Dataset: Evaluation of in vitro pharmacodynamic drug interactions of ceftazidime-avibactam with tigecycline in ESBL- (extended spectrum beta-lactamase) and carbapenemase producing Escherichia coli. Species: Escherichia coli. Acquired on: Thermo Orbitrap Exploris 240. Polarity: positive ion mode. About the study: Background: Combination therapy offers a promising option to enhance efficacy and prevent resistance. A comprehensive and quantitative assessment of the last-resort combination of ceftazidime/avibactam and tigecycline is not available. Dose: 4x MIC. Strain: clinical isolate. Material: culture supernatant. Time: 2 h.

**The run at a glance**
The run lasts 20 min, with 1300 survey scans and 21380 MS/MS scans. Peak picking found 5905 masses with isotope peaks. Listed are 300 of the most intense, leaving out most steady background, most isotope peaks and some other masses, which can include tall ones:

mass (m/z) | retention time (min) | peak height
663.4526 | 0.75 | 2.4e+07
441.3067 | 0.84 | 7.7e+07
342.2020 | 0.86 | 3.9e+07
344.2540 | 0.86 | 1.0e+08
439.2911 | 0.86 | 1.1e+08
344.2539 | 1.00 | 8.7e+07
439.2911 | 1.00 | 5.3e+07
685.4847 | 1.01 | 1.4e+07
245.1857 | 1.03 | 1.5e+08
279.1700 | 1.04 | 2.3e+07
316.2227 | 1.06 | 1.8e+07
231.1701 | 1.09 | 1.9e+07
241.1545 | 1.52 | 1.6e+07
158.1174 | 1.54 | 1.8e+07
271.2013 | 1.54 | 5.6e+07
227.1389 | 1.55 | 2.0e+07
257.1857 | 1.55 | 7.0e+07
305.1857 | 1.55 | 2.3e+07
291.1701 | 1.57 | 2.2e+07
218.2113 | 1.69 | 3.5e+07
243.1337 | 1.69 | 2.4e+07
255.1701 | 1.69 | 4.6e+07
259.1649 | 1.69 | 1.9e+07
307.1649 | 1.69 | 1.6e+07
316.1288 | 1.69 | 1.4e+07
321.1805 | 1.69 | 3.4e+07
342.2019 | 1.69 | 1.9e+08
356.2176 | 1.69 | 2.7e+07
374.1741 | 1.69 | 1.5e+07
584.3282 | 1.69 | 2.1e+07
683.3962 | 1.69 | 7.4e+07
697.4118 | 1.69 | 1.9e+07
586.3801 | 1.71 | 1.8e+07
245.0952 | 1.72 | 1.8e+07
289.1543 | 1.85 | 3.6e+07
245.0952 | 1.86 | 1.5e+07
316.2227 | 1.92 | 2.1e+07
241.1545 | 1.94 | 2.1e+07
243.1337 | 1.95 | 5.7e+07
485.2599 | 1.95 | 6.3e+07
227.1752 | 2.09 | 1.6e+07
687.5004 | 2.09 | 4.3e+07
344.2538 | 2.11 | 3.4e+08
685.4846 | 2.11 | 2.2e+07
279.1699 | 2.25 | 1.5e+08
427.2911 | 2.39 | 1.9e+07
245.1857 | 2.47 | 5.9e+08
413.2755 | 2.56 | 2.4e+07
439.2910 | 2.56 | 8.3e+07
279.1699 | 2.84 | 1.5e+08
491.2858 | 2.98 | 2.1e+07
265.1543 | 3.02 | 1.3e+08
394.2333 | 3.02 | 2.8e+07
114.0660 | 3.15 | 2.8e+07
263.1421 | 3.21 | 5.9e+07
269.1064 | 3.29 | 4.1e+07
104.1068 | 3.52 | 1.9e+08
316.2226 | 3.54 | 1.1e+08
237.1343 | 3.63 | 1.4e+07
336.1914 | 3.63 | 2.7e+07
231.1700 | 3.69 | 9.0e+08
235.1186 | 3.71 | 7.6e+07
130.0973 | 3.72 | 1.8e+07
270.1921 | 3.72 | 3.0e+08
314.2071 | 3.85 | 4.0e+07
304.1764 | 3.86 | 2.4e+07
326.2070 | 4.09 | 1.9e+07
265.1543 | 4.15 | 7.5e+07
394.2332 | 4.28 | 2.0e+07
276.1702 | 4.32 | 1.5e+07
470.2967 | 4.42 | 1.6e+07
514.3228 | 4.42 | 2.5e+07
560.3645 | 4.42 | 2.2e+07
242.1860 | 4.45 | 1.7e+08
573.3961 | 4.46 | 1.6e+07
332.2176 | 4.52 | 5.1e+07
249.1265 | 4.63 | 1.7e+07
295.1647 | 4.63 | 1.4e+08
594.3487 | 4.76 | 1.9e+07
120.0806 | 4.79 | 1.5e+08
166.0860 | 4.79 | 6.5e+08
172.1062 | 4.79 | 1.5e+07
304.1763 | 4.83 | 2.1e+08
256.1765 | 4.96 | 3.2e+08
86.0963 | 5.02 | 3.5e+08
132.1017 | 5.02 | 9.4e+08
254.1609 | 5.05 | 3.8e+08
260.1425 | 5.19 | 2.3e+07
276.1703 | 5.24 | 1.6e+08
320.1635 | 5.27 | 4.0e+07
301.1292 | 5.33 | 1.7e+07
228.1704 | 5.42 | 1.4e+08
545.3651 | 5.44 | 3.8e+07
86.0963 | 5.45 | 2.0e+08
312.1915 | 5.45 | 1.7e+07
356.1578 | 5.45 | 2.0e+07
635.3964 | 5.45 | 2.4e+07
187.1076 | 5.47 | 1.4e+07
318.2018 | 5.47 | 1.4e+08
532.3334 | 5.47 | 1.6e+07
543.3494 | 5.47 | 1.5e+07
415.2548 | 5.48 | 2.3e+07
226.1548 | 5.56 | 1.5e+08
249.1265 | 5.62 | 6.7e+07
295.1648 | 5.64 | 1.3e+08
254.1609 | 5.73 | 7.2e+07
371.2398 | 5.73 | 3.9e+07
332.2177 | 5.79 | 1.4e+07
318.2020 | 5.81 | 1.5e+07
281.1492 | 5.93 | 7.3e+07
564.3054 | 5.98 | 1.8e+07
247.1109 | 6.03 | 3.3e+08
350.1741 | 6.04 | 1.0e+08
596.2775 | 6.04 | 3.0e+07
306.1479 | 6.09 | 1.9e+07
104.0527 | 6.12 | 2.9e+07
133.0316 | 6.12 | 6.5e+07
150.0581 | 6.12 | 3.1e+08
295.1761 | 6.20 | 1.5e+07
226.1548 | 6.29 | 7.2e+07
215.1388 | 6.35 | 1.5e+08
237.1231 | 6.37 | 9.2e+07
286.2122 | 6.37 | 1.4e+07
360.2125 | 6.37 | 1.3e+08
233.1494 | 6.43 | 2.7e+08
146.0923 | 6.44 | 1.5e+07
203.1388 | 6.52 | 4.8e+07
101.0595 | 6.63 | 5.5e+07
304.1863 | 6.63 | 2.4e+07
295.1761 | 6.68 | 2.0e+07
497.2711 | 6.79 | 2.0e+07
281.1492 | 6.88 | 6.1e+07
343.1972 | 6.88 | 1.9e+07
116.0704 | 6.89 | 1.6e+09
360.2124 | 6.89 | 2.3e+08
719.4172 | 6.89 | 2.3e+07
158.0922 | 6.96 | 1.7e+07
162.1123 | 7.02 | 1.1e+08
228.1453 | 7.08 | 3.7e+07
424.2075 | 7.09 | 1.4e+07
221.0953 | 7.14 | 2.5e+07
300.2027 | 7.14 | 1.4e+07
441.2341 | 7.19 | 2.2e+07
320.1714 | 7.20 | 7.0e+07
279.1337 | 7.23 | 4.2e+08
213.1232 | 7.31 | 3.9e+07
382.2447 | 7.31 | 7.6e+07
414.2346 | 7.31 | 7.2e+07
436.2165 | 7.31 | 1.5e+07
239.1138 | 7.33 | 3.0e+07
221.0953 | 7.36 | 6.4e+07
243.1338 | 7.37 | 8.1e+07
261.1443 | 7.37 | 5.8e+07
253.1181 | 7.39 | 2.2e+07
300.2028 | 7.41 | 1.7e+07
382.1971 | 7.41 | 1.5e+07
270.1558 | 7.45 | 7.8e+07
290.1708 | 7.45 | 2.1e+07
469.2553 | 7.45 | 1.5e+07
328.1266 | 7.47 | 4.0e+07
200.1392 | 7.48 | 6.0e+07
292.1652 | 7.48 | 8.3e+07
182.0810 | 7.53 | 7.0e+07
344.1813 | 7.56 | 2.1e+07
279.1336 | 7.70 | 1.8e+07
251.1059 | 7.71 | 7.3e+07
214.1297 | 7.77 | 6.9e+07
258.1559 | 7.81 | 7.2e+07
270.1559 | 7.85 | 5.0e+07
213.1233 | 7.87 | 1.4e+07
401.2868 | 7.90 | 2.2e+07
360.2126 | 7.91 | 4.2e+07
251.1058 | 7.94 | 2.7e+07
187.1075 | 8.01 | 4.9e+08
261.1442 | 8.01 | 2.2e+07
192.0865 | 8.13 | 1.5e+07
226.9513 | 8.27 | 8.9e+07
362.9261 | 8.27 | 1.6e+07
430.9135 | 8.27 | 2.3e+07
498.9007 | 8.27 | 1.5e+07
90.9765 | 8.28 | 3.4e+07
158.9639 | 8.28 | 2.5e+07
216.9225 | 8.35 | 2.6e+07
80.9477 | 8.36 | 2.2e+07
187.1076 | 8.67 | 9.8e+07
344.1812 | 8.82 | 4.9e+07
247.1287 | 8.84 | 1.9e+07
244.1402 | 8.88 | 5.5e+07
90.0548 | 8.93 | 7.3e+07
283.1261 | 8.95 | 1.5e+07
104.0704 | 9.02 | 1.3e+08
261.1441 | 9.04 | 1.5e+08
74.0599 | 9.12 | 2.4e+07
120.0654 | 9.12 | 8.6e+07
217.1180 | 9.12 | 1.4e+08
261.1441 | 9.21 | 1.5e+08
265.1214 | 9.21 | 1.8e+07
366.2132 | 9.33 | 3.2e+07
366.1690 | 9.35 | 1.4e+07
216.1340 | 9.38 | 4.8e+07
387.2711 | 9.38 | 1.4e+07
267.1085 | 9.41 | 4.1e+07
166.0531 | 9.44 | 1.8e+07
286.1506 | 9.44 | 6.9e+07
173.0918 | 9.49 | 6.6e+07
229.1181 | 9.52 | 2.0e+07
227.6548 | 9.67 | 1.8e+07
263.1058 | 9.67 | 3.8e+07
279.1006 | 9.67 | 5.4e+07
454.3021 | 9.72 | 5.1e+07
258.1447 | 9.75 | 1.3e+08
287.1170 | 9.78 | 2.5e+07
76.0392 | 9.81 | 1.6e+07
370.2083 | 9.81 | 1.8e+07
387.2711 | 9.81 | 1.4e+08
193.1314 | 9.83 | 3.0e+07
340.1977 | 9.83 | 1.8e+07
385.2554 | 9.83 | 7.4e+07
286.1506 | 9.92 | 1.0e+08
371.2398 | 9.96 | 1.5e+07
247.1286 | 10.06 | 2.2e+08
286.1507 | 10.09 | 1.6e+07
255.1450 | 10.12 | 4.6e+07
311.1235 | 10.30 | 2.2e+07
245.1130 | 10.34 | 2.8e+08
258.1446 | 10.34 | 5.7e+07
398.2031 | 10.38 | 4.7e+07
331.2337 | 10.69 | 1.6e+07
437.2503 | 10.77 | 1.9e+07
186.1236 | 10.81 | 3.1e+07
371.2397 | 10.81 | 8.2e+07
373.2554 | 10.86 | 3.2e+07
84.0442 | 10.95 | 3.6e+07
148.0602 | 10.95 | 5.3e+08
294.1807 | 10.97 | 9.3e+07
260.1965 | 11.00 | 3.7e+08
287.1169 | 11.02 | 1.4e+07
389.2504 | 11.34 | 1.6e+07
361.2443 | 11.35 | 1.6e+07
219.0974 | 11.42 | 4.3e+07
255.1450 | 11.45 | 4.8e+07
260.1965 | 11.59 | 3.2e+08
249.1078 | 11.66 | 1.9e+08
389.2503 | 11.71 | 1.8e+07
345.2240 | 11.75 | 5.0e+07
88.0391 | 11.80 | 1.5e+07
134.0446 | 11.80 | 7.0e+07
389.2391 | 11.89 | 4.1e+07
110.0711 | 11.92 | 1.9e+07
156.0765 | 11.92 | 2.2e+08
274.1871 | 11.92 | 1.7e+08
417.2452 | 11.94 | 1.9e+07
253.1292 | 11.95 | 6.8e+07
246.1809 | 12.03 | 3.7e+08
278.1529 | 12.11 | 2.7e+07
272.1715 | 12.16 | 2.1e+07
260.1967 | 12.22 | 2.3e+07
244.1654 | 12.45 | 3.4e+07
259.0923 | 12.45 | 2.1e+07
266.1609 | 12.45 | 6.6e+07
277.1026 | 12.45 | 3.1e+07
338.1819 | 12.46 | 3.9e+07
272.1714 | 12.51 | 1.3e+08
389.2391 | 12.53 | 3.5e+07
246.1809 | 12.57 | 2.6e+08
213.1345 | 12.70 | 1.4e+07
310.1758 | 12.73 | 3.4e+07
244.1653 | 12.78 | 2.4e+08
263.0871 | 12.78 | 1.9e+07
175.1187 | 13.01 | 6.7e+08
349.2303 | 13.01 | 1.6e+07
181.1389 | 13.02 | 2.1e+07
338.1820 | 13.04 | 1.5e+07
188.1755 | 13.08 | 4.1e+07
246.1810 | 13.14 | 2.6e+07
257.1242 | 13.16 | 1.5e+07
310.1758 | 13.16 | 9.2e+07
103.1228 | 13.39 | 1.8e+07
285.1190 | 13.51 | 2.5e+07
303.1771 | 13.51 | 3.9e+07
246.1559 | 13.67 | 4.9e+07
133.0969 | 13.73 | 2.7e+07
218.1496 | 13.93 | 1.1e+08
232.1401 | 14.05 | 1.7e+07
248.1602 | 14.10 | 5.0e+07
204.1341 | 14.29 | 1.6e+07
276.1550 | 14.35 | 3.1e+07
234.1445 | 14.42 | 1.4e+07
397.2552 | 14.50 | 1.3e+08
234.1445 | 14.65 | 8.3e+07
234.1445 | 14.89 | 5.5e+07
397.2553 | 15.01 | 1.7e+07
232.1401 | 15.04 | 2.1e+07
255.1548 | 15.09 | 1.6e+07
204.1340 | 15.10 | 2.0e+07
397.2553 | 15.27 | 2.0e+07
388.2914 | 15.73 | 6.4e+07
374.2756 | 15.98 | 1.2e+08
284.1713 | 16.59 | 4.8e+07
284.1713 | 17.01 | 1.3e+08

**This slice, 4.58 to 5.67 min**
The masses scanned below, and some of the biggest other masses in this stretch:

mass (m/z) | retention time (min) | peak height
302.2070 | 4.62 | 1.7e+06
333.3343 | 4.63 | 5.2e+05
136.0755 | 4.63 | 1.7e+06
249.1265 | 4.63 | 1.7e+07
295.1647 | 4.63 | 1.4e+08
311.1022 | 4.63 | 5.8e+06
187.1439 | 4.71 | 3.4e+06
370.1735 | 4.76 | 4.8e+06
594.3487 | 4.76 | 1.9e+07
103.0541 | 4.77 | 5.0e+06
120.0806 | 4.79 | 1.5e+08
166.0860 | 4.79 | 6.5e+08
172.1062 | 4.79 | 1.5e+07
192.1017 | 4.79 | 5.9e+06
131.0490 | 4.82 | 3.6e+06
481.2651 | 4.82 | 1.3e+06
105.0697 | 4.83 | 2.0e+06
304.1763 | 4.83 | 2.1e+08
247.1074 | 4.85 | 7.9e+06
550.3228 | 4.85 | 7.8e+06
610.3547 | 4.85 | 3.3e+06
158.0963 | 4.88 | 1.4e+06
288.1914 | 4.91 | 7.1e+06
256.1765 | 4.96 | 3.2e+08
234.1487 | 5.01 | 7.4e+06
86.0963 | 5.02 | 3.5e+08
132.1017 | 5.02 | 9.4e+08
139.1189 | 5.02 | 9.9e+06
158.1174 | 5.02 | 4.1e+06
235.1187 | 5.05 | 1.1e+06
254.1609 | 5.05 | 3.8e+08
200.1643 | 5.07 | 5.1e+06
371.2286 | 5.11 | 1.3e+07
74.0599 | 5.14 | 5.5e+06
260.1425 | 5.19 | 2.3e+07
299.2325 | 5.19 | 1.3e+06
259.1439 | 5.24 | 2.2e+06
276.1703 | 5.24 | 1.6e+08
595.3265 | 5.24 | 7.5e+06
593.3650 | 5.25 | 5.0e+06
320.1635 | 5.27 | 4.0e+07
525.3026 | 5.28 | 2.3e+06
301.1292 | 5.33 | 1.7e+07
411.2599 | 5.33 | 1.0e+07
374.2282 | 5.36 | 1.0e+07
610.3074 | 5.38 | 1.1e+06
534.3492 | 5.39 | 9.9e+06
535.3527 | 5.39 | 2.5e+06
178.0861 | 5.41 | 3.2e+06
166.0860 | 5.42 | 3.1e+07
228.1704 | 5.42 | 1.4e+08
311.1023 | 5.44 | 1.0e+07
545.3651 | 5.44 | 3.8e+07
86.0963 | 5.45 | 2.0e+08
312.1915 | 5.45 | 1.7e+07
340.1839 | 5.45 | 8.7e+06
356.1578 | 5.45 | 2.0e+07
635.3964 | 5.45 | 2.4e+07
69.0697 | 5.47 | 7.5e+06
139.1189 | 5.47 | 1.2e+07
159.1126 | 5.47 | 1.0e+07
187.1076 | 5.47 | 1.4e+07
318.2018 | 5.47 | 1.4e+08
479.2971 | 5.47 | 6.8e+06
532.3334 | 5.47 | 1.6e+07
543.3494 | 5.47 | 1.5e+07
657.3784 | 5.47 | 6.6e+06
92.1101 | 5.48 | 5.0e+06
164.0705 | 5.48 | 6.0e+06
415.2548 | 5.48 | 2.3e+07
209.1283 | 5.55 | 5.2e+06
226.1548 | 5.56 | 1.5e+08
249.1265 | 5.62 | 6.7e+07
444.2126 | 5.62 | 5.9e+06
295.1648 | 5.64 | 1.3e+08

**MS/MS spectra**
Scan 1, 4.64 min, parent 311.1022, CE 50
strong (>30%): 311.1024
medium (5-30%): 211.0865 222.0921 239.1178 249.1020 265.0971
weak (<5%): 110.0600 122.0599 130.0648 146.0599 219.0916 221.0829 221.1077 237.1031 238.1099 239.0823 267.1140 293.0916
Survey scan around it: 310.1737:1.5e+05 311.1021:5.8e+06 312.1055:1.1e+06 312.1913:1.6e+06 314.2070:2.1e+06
Likely formula C17H14N2O4 ([M+H]+, ion C17H15N2O4+). (p = 0.86).
Peak formulas, by exact mass:
110.0600 C6H8NO+
122.0599 C7H8NO+
130.0648 C9H8N+
146.0599 C9H8NO+
211.0865 C13H11N2O+
219.0916 C15H11N2+
221.0829 C15H11NO+•
221.1077 C15H13N2+
222.0921 C15H12NO+
238.1099 C15H14N2O+•
239.0823 C14H11N2O2+
239.1178 C15H15N2O+
249.1020 C16H13N2O+
265.0971 C16H13N2O2+
293.0916 C17H13N2O3+
311.1024 C17H15N2O4+ (precursor)

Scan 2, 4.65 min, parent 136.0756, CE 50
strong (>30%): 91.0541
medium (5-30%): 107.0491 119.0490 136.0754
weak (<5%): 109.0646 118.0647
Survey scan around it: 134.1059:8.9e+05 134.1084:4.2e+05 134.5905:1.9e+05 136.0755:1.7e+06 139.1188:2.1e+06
The ion is C8H10NO+. May be an in-source fragment. (p = 1.00).
Peak formulas, by exact mass:
91.0541 C7H7+
107.0491 C7H7O+
119.0490 C8H7O+
136.0754 C8H10NO+ (precursor)

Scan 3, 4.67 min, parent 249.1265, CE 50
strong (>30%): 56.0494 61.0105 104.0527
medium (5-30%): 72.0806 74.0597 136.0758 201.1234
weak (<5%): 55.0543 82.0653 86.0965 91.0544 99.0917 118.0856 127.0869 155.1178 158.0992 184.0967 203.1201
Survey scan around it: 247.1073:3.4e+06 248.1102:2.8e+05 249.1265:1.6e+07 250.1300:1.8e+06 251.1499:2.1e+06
Level 2: met-val | C10H20N2O3S | [M+H]+ | CSCCC(N)C(=O)NC(C(=O)O)C(C)C.
Peak formulas, by exact mass:
55.0543 C4H7+
56.0494 C3H6N+
61.0105 C2H5S+
72.0806 C4H10N+ valine immonium
74.0597 C3H8NO+
86.0965 C5H12N+
104.0527 C4H10NS+
118.0856 C5H12NO2+
127.0869 C6H11N2O+
136.0758 C8H10NO+
155.1178 C8H15N2O+
158.0992 C8H16NS+
184.0967 C9H14NO3+
201.1234 C9H17N2O3+
203.1201 C9H19N2OS+

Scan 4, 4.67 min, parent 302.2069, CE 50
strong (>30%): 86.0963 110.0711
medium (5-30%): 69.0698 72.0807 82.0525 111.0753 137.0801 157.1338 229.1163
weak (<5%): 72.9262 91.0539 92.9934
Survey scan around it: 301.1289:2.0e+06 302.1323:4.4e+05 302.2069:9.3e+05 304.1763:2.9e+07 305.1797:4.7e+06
Likely formula C14H27N3O4 ([M+H]+, ion C14H28N3O4+). (p = 0.98).
Peak formulas, by exact mass:
69.0698 C5H9+
72.0807 C4H10N+
86.0963 C5H12N+
91.0539 C7H7+
110.0711 C5H8N3+
137.0801 C5H13O4+
157.1338 C8H17N2O+

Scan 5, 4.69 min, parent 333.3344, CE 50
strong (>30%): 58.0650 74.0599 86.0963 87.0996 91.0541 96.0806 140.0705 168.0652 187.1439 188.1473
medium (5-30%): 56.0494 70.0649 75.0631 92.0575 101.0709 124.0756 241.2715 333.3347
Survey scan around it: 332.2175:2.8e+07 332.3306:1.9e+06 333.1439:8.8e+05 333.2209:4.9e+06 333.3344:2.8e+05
Ion formula probably C23H42N+. The selected precursor is its M+1 isotope peak. The spectrum may be mixed.

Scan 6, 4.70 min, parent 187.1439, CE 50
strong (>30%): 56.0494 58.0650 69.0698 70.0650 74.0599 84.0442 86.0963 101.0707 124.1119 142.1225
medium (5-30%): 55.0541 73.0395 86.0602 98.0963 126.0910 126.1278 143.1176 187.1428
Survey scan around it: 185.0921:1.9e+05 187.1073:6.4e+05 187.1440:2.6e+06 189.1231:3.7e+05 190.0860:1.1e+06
The ion is C9H19N2O2+. (p = 0.99).
Peak formulas, by exact mass:
55.0541 C4H7+
56.0494 C3H6N+
58.0650 C3H8N+
69.0698 C5H9+
70.0650 C4H8N+
73.0395 C2H5N2O+
74.0599 C3H8NO+
84.0442 C4H6NO+
86.0602 C4H8NO+
86.0963 C5H12N+
98.0963 C6H12N+
101.0707 C4H9N2O+
124.1119 C8H14N+
126.0910 C7H12NO+
126.1278 C8H16N+
142.1225 C8H16NO+
143.1176 C7H15N2O+
187.1428 C9H19N2O2+ (precursor)

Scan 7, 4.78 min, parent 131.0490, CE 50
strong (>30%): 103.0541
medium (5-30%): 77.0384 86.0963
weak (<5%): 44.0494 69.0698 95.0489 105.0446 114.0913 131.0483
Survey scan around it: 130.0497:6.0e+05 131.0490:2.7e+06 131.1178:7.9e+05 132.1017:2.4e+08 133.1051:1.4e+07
Mass differences fit CO to 103.0541. By mass alone: 103.0541 C8H7+, 77.0384 C6H5+.

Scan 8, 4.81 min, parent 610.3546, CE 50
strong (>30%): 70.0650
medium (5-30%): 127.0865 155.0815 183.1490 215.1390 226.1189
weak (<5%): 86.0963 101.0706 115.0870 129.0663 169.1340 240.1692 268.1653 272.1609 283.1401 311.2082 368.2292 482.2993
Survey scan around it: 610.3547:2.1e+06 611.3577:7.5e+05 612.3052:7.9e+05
The ion is C28H48N7O8+. (p = 0.98).
Peak formulas, by exact mass:
70.0650 C4H8N+
127.0865 C6H11N2O+
155.0815 C7H11N2O2+
183.1490 C10H19N2O+
215.1390 C10H19N2O3+
226.1189 C10H16N3O3+

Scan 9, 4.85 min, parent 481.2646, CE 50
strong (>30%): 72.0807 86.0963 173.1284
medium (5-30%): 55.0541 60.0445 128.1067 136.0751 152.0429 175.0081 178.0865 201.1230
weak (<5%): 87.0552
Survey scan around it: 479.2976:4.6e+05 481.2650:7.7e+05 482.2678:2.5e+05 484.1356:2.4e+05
The ion is C23H37N4O7+. (p = 1.00). Class: Polypeptides.
Peak formulas, by exact mass:
55.0541 C4H7+
60.0445 C2H6NO+
72.0807 C4H10N+
86.0963 C5H12N+
87.0552 C3H7N2O+
128.1067 C7H14NO+
136.0751 C8H10NO+
173.1284 C8H17N2O2+
178.0865 C10H12NO2+
201.1230 C9H17N2O3+

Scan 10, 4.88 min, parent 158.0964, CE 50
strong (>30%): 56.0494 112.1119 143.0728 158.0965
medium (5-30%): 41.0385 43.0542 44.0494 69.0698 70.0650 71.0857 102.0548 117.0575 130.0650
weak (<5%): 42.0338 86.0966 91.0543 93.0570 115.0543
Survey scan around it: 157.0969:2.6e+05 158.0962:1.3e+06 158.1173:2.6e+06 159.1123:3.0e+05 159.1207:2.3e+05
The ion is C11H12N+. May be an in-source fragment. (p = 1.00).
Peak formulas, by exact mass:
41.0385 C3H5+
43.0542 C3H7+
44.0494 C2H6N+
56.0494 C3H6N+
69.0698 C5H9+
70.0650 C4H8N+
91.0543 C7H7+
130.0650 C9H8N+
143.0728 C10H9N+•
158.0965 C11H12N+ (precursor)

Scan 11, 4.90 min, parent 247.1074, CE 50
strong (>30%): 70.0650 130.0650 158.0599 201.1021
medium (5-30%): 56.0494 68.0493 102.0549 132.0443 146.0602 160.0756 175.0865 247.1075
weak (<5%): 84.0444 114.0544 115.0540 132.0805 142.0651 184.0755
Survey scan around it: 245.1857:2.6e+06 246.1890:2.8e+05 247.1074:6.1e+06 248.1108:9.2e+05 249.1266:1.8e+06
Likely formula C13H14N2O3 ([M+H]+, ion C13H15N2O3+). (p = 0.97). Class: Carboxylic acids and derivatives.
Peak formulas, by exact mass:
56.0494 C3H6N+
68.0493 C4H6N+
70.0650 C4H8N+
102.0549 C4H8NO2+
114.0544 C5H8NO2+
130.0650 C9H8N+
132.0443 C8H6NO+
132.0805 C9H10N+
146.0602 C9H8NO+
158.0599 C10H8NO+
160.0756 C10H10NO+
175.0865 C10H11N2O+
201.1021 C12H13N2O+
247.1075 C13H15N2O3+ (precursor)
Chance of each structure for C13H14N2O3 [M+H]+:
CC1NC(C(=O)O)CC12C(=O)Nc1ccccc12 (in silico), p=0.10
CC1NC(C)C2(OC1=O)C(=O)Nc1ccccc12 (in silico), p=0.03
something else, p=0.87

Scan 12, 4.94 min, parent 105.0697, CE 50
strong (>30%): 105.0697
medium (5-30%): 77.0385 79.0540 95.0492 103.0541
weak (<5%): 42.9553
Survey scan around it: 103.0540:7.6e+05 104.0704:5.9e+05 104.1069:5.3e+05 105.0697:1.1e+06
The ion is C8H9+. May be an in-source fragment. (p = 1.00).
Peak formulas, by exact mass:
77.0385 C6H5+
79.0540 C6H7+
105.0697 C8H9+ (precursor)

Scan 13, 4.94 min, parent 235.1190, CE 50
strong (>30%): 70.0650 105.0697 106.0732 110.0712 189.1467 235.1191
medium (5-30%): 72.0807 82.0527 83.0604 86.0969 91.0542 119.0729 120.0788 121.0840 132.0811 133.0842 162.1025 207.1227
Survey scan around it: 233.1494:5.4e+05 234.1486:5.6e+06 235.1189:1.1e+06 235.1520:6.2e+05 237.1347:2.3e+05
Tentatively Cyclo(his-pro), O=C1C(Cc2cnc[nH]2)N=C(O)C2CCCN12 (C11H14N4O2, [M+H]+). (p = 0.69).
Peak formulas, by exact mass:
70.0650 C4H8N+
72.0807 C4H10N+
83.0604 C4H7N2+
86.0969 C5H12N+
91.0542 C7H7+
105.0697 C8H9+
110.0712 C5H8N3+
132.0811 C9H10N+
162.1025 C9H12N3+
235.1191 C11H15N4O2+ (precursor)
Chance of each structure for C11H14N4O2 [M+H]+:
Cyclo(his-pro), O=C1C(Cc2cnc[nH]2)N=C(O)C2CCCN12, p=0.69
CC1CC2NC(=O)C(Cc3cnc[nH]3)N2C1=O (in silico), p=0.04
something else, p=0.27

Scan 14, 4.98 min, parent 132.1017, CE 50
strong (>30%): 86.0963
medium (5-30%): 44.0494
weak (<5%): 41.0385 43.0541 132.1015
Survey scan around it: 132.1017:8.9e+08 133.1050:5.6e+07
The ion is C6H14NO2+. May be an in-source fragment. (p = 1.00).
Peak formulas, by exact mass:
44.0494 C2H6N+
86.0963 C5H12N+
132.1015 C6H14NO2+ (precursor)

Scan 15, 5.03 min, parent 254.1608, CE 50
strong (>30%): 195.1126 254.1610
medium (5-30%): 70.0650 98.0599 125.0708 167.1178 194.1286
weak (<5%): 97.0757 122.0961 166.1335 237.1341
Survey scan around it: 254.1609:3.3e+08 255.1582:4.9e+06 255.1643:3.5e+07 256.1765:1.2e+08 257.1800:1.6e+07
The ion is C11H20N5O2+. (p = 1.00).
Peak formulas, by exact mass:
70.0650 C4H8N+
98.0599 C5H8NO+
125.0708 C6H9N2O+
167.1178 C9H15N2O+
194.1286 C10H16N3O+
195.1126 C10H15N2O2+
254.1610 C11H20N5O2+ (precursor)

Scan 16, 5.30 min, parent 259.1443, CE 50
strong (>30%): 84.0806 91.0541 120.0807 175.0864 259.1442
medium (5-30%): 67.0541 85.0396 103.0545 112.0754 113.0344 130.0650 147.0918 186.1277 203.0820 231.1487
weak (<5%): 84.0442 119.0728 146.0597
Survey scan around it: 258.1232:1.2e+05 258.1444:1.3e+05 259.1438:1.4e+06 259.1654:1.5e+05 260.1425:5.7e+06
Likely formula C15H18N2O2 ([M+H]+, ion C15H19N2O2+). (p = 0.80). Class: Carboxylic acids and derivatives.
Peak formulas, by exact mass:
67.0541 C5H7+
84.0442 C4H6NO+
84.0806 C5H10N+
85.0396 C3H5N2O+
91.0541 C7H7+
103.0545 C8H7+
112.0754 C6H10NO+
113.0344 C4H5N2O2+
120.0807 C8H10N+
130.0650 C9H8N+
146.0597 C9H8NO+
147.0918 C9H11N2+
175.0864 C10H11N2O+
186.1277 C13H16N+
203.0820 C11H11N2O2+
231.1487 C14H19N2O+
259.1442 C15H19N2O2+ (precursor)

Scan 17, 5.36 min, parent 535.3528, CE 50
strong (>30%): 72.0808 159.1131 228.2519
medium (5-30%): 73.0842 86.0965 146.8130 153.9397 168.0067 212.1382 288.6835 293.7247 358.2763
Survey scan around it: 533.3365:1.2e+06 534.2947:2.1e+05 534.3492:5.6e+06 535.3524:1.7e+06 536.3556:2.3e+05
By mass alone: 159.1131 C7H15N2O2+, 86.0965 C5H12N+, 72.0808 C4H10N+.

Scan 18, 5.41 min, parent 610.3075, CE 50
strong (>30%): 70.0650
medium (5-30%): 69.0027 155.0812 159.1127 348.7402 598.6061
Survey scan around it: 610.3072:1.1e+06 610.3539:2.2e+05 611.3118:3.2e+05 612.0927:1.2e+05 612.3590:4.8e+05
By mass alone: 159.1127 C7H15N2O2+, 155.0812 C7H11N2O2+, 70.0650 C4H8N+.

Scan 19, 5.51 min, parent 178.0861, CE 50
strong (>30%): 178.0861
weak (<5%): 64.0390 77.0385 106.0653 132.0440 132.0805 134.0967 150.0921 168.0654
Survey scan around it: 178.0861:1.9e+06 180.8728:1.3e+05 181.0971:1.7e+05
The ion is C10H12NO2+. May be an in-source fragment. (p = 0.99).
Peak formulas, by exact mass:
64.0390 CH6NO2+
77.0385 C6H5+
106.0653 C7H8N+
132.0440 C8H6NO+
132.0805 C9H10N+
134.0967 C9H12N+
150.0921 C9H12NO+
178.0861 C10H12NO2+ (precursor)

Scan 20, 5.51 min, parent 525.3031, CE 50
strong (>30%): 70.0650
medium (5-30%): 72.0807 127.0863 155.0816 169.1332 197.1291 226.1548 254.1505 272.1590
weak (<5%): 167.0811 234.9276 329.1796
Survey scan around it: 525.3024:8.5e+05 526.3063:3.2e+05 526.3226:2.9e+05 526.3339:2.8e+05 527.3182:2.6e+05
Likely formula C24H40N6O7 ([M+H]+, ion C24H41N6O7+). (p = 0.98). Class: Polypeptides.
Peak formulas, by exact mass:
70.0650 C4H8N+
72.0807 C4H10N+
127.0863 C6H11N2O+
155.0816 C7H11N2O2+
167.0811 C8H11N2O2+
169.1332 C9H17N2O+
197.1291 C10H17N2O2+
226.1548 C11H20N3O2+
254.1505 C12H20N3O3+
Chance of each structure for C24H40N6O7 [M+H]+:
CC(C)C(NC(=O)C1CCCN1C(=O)CNC(=O)C(NC(=O)C1CCCN1C(=O)CN)C(C)C)C(=O)O (in silico), p=0.18
something else, p=0.82

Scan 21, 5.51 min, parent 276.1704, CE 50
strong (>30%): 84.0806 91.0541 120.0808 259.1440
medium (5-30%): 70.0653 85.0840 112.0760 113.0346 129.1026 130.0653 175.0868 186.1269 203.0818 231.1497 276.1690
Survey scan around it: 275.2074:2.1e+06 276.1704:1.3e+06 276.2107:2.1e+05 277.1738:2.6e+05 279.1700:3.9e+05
This mass peaks at the same time as that of scan 16, and together they fit one molecule, C15H18N2O2, as [M+H]+ there and [M+NH4]+ here. So this ion is probably C15H22N3O2+.
Peak formulas, by exact mass:
70.0653 C4H8N+
84.0806 C5H10N+
91.0541 C7H7+
112.0760 C6H10NO+
113.0346 C4H5N2O2+
120.0808 C8H10N+
129.1026 C6H13N2O+
130.0653 C9H8N+
175.0868 C10H11N2O+
186.1269 C13H16N+
203.0818 C11H11N2O2+
231.1497 C14H19N2O+
259.1440 C15H19N2O2+
276.1690 C15H22N3O2+ (precursor)
Chance of each structure for C15H21N3O2 [M+H]+:
3-(4-aminobutyl)-6-benzylpiperazine-2,5-dione, NCCCCC1NC(=O)C(Cc2ccccc2)NC1=O, p=0.17
CC(C)(N)CC1NC(=O)C(Cc2ccccc2)NC1=O (in silico), p=0.05
something else, p=0.78

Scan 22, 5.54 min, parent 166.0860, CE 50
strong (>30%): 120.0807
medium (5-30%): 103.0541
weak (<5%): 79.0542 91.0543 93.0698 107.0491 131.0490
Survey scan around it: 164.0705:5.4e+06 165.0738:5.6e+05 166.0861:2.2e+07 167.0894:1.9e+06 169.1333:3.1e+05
[M+H]+ of Phenylalanine (C9H11NO2); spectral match. NC(Cc1ccccc1)C(=O)O.
Peak formulas, by exact mass:
79.0542 C6H7+
91.0543 C7H7+
93.0698 C7H9+
103.0541 C8H7+
107.0491 C7H7O+
120.0807 C8H10N+
131.0490 C9H7O+

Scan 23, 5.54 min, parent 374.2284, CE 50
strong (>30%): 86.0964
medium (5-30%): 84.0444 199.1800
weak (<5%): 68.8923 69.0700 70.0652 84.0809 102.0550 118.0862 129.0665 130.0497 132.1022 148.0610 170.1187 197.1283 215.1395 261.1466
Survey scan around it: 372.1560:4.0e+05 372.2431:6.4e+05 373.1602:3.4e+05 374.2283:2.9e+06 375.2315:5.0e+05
Tentatively Ile-Ile-Glu, CCC(C)C(N)C(=O)NC(C(=O)NC(CCC(=O)O)C(=O)O)C(C)CC or a related isomer (C17H31N3O6, [M+H]+). (p = 0.51).
Peak formulas, by exact mass:
84.0444 C4H6NO+
86.0964 C5H12N+
199.1800 C11H23N2O+
215.1395 C10H19N2O3+
Chance of each structure for C17H31N3O6 [M+H]+:
Ile-Ile-Glu, CCC(C)C(N)C(=O)NC(C(=O)NC(CCC(=O)O)C(=O)O)C(C)CC, p=0.16
Leu-Leu-Glu, CC(C)CC(N)C(=O)NC(CC(C)C)C(=O)NC(CCC(=O)O)C(=O)O, p=0.10
Ile-Leu-Glu, CCC(C)C(N)C(=O)NC(CC(C)C)C(=O)NC(CCC(=O)O)C(=O)O, p=0.07
Leu-Ile-Glu, CCC(C)C(NC(=O)C(N)CC(C)C)C(=O)NC(CCC(=O)O)C(=O)O, p=0.05
something else, p=0.62

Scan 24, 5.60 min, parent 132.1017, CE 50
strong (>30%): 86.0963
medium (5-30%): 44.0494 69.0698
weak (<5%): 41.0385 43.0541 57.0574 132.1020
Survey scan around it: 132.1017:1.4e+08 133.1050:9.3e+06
[M+H]+ of C6H13NO2. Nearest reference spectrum Leucine, CC(C)CC(N)C(=O)O; the fit is partial, so an isomer is as likely. Ambiguous: Isoleucine (CCC(C)C(N)C(=O)O) fits too.
Peak formulas, by exact mass:
41.0385 C3H5+
43.0541 C3H7+
44.0494 C2H6N+
69.0698 C5H9+
86.0963 C5H12N+
132.1020 C6H14NO2+ (precursor)

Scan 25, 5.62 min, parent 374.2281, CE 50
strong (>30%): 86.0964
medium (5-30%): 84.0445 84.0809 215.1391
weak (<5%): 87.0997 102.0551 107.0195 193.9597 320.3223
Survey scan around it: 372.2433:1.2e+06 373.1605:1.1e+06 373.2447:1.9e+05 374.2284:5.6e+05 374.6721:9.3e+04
Likely formula C17H31N3O6 ([M+H]+, ion C17H32N3O6+). (p = 0.97).
Peak formulas, by exact mass:
84.0445 C4H6NO+
84.0809 C5H10N+
86.0964 C5H12N+
102.0551 C4H8NO2+
215.1391 C10H19N2O3+

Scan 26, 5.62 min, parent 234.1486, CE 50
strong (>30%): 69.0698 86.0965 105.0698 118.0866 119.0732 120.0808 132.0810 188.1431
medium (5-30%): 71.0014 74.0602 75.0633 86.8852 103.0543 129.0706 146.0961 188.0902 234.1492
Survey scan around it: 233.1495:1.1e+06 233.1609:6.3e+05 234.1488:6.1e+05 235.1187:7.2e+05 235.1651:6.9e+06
The ion is C14H20NO2+. (p = 1.00).
Peak formulas, by exact mass:
69.0698 C5H9+
74.0602 C3H8NO+
86.0965 C5H12N+
103.0543 C8H7+
105.0698 C8H9+
118.0866 C5H12NO2+
119.0732 C8H9N+•
120.0808 C8H10N+
129.0706 C10H9+
132.0810 C9H10N+
146.0961 C10H12N+
188.1431 C13H18N+
234.1492 C14H20NO2+ (precursor)

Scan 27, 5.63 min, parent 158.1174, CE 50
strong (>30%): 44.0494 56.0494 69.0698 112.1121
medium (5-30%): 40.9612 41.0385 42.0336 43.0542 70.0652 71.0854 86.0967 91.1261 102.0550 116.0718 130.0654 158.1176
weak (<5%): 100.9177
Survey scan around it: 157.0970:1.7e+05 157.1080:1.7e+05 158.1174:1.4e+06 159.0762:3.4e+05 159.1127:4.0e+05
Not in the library, but it fragments like Azepane-2-carboxylic acid (O=C(O)C1CCCCCN1) offset by +14.0157 = +CH2. (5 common, 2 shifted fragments) Formula C8H15NO2, [M+H]+. Most simply one more CH2 (methylated form or homolog), position undetermined. The formula is firmer than the structure.
Peak formulas, by exact mass:
41.0385 C3H5+
42.0336 C2H4N+
44.0494 C2H6N+
56.0494 C3H6N+
69.0698 C5H9+
70.0652 C4H8N+
112.1121 C7H14N+
158.1176 C8H16NO2+ (precursor)

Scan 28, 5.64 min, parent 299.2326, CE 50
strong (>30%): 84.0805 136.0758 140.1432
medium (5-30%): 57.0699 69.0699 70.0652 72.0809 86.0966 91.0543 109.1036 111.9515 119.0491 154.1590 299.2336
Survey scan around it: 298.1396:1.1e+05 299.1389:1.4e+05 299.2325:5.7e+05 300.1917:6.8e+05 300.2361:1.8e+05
Likely formula C16H30N2O3 ([M+H]+, ion C16H31N2O3+). (p = 0.91). Class: Carboxylic acids and derivatives.
Peak formulas, by exact mass:
57.0699 C4H9+
69.0699 C5H9+
70.0652 C4H8N+
72.0809 C4H10N+
84.0805 C5H10N+
86.0966 C5H12N+
91.0543 C7H7+
119.0491 C8H7O+
136.0758 C8H10NO+
140.1432 C9H18N+
154.1590 C10H20N+
299.2336 C16H31N2O3+ (precursor)
Chance of each structure for C16H30N2O3 [M+H]+:
CC(C)CC(NC(=O)C(C(C)C)N1CCCCC1)C(=O)O, p=0.07
CCC(C)C(NC(=O)C(C(C)C)N1CCCCC1)C(=O)O (in silico), p=0.07
something else, p=0.86

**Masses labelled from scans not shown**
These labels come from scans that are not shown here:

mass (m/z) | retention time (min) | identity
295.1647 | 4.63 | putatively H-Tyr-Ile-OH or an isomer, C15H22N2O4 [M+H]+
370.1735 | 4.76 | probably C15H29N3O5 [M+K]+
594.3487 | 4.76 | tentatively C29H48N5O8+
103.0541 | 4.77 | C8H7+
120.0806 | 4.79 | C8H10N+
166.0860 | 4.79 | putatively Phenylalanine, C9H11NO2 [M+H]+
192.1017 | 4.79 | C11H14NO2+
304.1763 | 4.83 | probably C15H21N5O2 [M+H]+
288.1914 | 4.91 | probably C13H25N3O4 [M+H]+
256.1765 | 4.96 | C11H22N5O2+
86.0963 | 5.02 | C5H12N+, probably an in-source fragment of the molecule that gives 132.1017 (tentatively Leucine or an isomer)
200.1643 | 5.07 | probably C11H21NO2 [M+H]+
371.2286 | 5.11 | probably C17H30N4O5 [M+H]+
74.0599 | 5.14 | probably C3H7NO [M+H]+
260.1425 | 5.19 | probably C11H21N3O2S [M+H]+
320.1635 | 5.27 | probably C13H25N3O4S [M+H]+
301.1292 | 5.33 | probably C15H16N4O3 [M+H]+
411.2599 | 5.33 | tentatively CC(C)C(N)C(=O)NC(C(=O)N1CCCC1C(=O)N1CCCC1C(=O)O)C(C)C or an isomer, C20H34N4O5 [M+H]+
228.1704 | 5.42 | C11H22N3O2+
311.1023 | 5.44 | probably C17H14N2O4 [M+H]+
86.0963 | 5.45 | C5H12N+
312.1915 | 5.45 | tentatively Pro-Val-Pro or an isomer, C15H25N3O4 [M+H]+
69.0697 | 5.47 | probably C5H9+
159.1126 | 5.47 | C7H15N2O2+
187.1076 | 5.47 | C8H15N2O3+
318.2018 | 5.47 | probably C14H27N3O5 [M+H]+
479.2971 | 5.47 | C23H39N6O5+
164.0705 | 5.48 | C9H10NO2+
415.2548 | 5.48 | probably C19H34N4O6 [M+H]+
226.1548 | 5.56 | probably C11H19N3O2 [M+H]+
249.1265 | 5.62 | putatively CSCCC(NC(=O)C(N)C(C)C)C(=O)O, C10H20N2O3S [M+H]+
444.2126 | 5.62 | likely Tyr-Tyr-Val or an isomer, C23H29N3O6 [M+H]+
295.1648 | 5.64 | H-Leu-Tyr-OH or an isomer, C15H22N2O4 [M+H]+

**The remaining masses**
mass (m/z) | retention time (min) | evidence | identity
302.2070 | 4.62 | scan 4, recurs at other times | probably C14H27N3O4 [M+H]+ (perhaps background, or a peak's tail)
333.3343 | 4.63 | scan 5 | perhaps an isotope peak of C23H42N+
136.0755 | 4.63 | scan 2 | C8H10NO+
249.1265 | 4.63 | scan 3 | putatively met-val, C10H20N2O3S [M+H]+
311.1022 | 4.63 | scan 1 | probably C17H14N2O4 [M+H]+
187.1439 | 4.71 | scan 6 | C9H19N2O2+
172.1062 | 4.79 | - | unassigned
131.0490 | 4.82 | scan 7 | unassigned
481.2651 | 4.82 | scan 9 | C23H37N4O7+
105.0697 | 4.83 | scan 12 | C8H9+
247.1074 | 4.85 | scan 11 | probably C13H14N2O3 [M+H]+
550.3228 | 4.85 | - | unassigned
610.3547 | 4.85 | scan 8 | C28H48N7O8+
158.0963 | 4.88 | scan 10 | C11H12N+
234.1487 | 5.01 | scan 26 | C14H20NO2+
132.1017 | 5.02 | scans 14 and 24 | tentatively Leucine or an isomer, C6H13NO2 [M+H]+
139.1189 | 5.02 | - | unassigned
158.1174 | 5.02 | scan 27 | probably C8H15NO2 [M+H]+
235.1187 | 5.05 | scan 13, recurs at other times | tentatively Cyclo(his-pro), C11H14N4O2 [M+H]+ (perhaps background, or a peak's tail)
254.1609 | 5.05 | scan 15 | C11H20N5O2+
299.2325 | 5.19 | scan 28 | probably C16H30N2O3 [M+H]+
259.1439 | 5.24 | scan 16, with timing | probably [M+H-NH3]+ of the molecule that gives 276.1703 (C15H21N3O2)
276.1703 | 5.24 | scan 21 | probably C15H21N3O2 [M+H]+
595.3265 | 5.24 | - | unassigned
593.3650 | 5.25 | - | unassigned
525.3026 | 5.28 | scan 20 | probably C24H40N6O7 [M+H]+
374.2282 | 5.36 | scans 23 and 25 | tentatively Ile-Ile-Glu or an isomer, C17H31N3O6 [M+H]+
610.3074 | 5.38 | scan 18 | unassigned
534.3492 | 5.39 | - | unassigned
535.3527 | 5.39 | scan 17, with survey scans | probably an isotope peak of 534.3492
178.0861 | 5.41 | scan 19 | C10H12NO2+
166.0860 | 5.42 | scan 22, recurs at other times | putatively Phenylalanine, C9H11NO2 [M+H]+ (perhaps background, or a peak's tail)
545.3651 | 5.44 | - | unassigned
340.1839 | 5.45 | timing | probably [M+Na]+ of the molecule that gives 318.2018 (C14H27N3O5)
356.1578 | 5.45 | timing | probably [M+K]+ of the molecule that gives 318.2018 (C14H27N3O5)
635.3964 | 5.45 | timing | probably [2M+H]+ of the molecule that gives 318.2018 (C14H27N3O5)
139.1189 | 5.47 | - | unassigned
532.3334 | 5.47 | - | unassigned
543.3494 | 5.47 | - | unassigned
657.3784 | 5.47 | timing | probably [2M+Na]+ of the molecule that gives 318.2018 (C14H27N3O5)
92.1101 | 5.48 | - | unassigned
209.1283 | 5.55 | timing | probably [M+H-NH3]+ of the molecule that gives 226.1548 (C11H19N3O2)

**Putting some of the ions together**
- At 5.02 min, 2 masses probably come from one molecule, tentatively Leucine or an isomer (C6H13NO2): 132.1017 [M+H]+ and 86.0963 fragment.
- At 5.24 min, 2 masses probably come from one molecule, C15H21N3O2: 276.1703 [M+H]+ and 259.1439 [M+H-NH3]+.
- At 5.47 min, 5 masses probably come from one molecule, C14H27N3O5: 318.2018 [M+H]+, 340.1839 [M+Na]+, 356.1578 [M+K]+, 635.3964 [2M+H]+ and 657.3784 [2M+Na]+.
- At 5.56 min, 2 masses probably come from one molecule, C11H19N3O2: 226.1548 [M+H]+ and 209.1283 [M+H-NH3]+.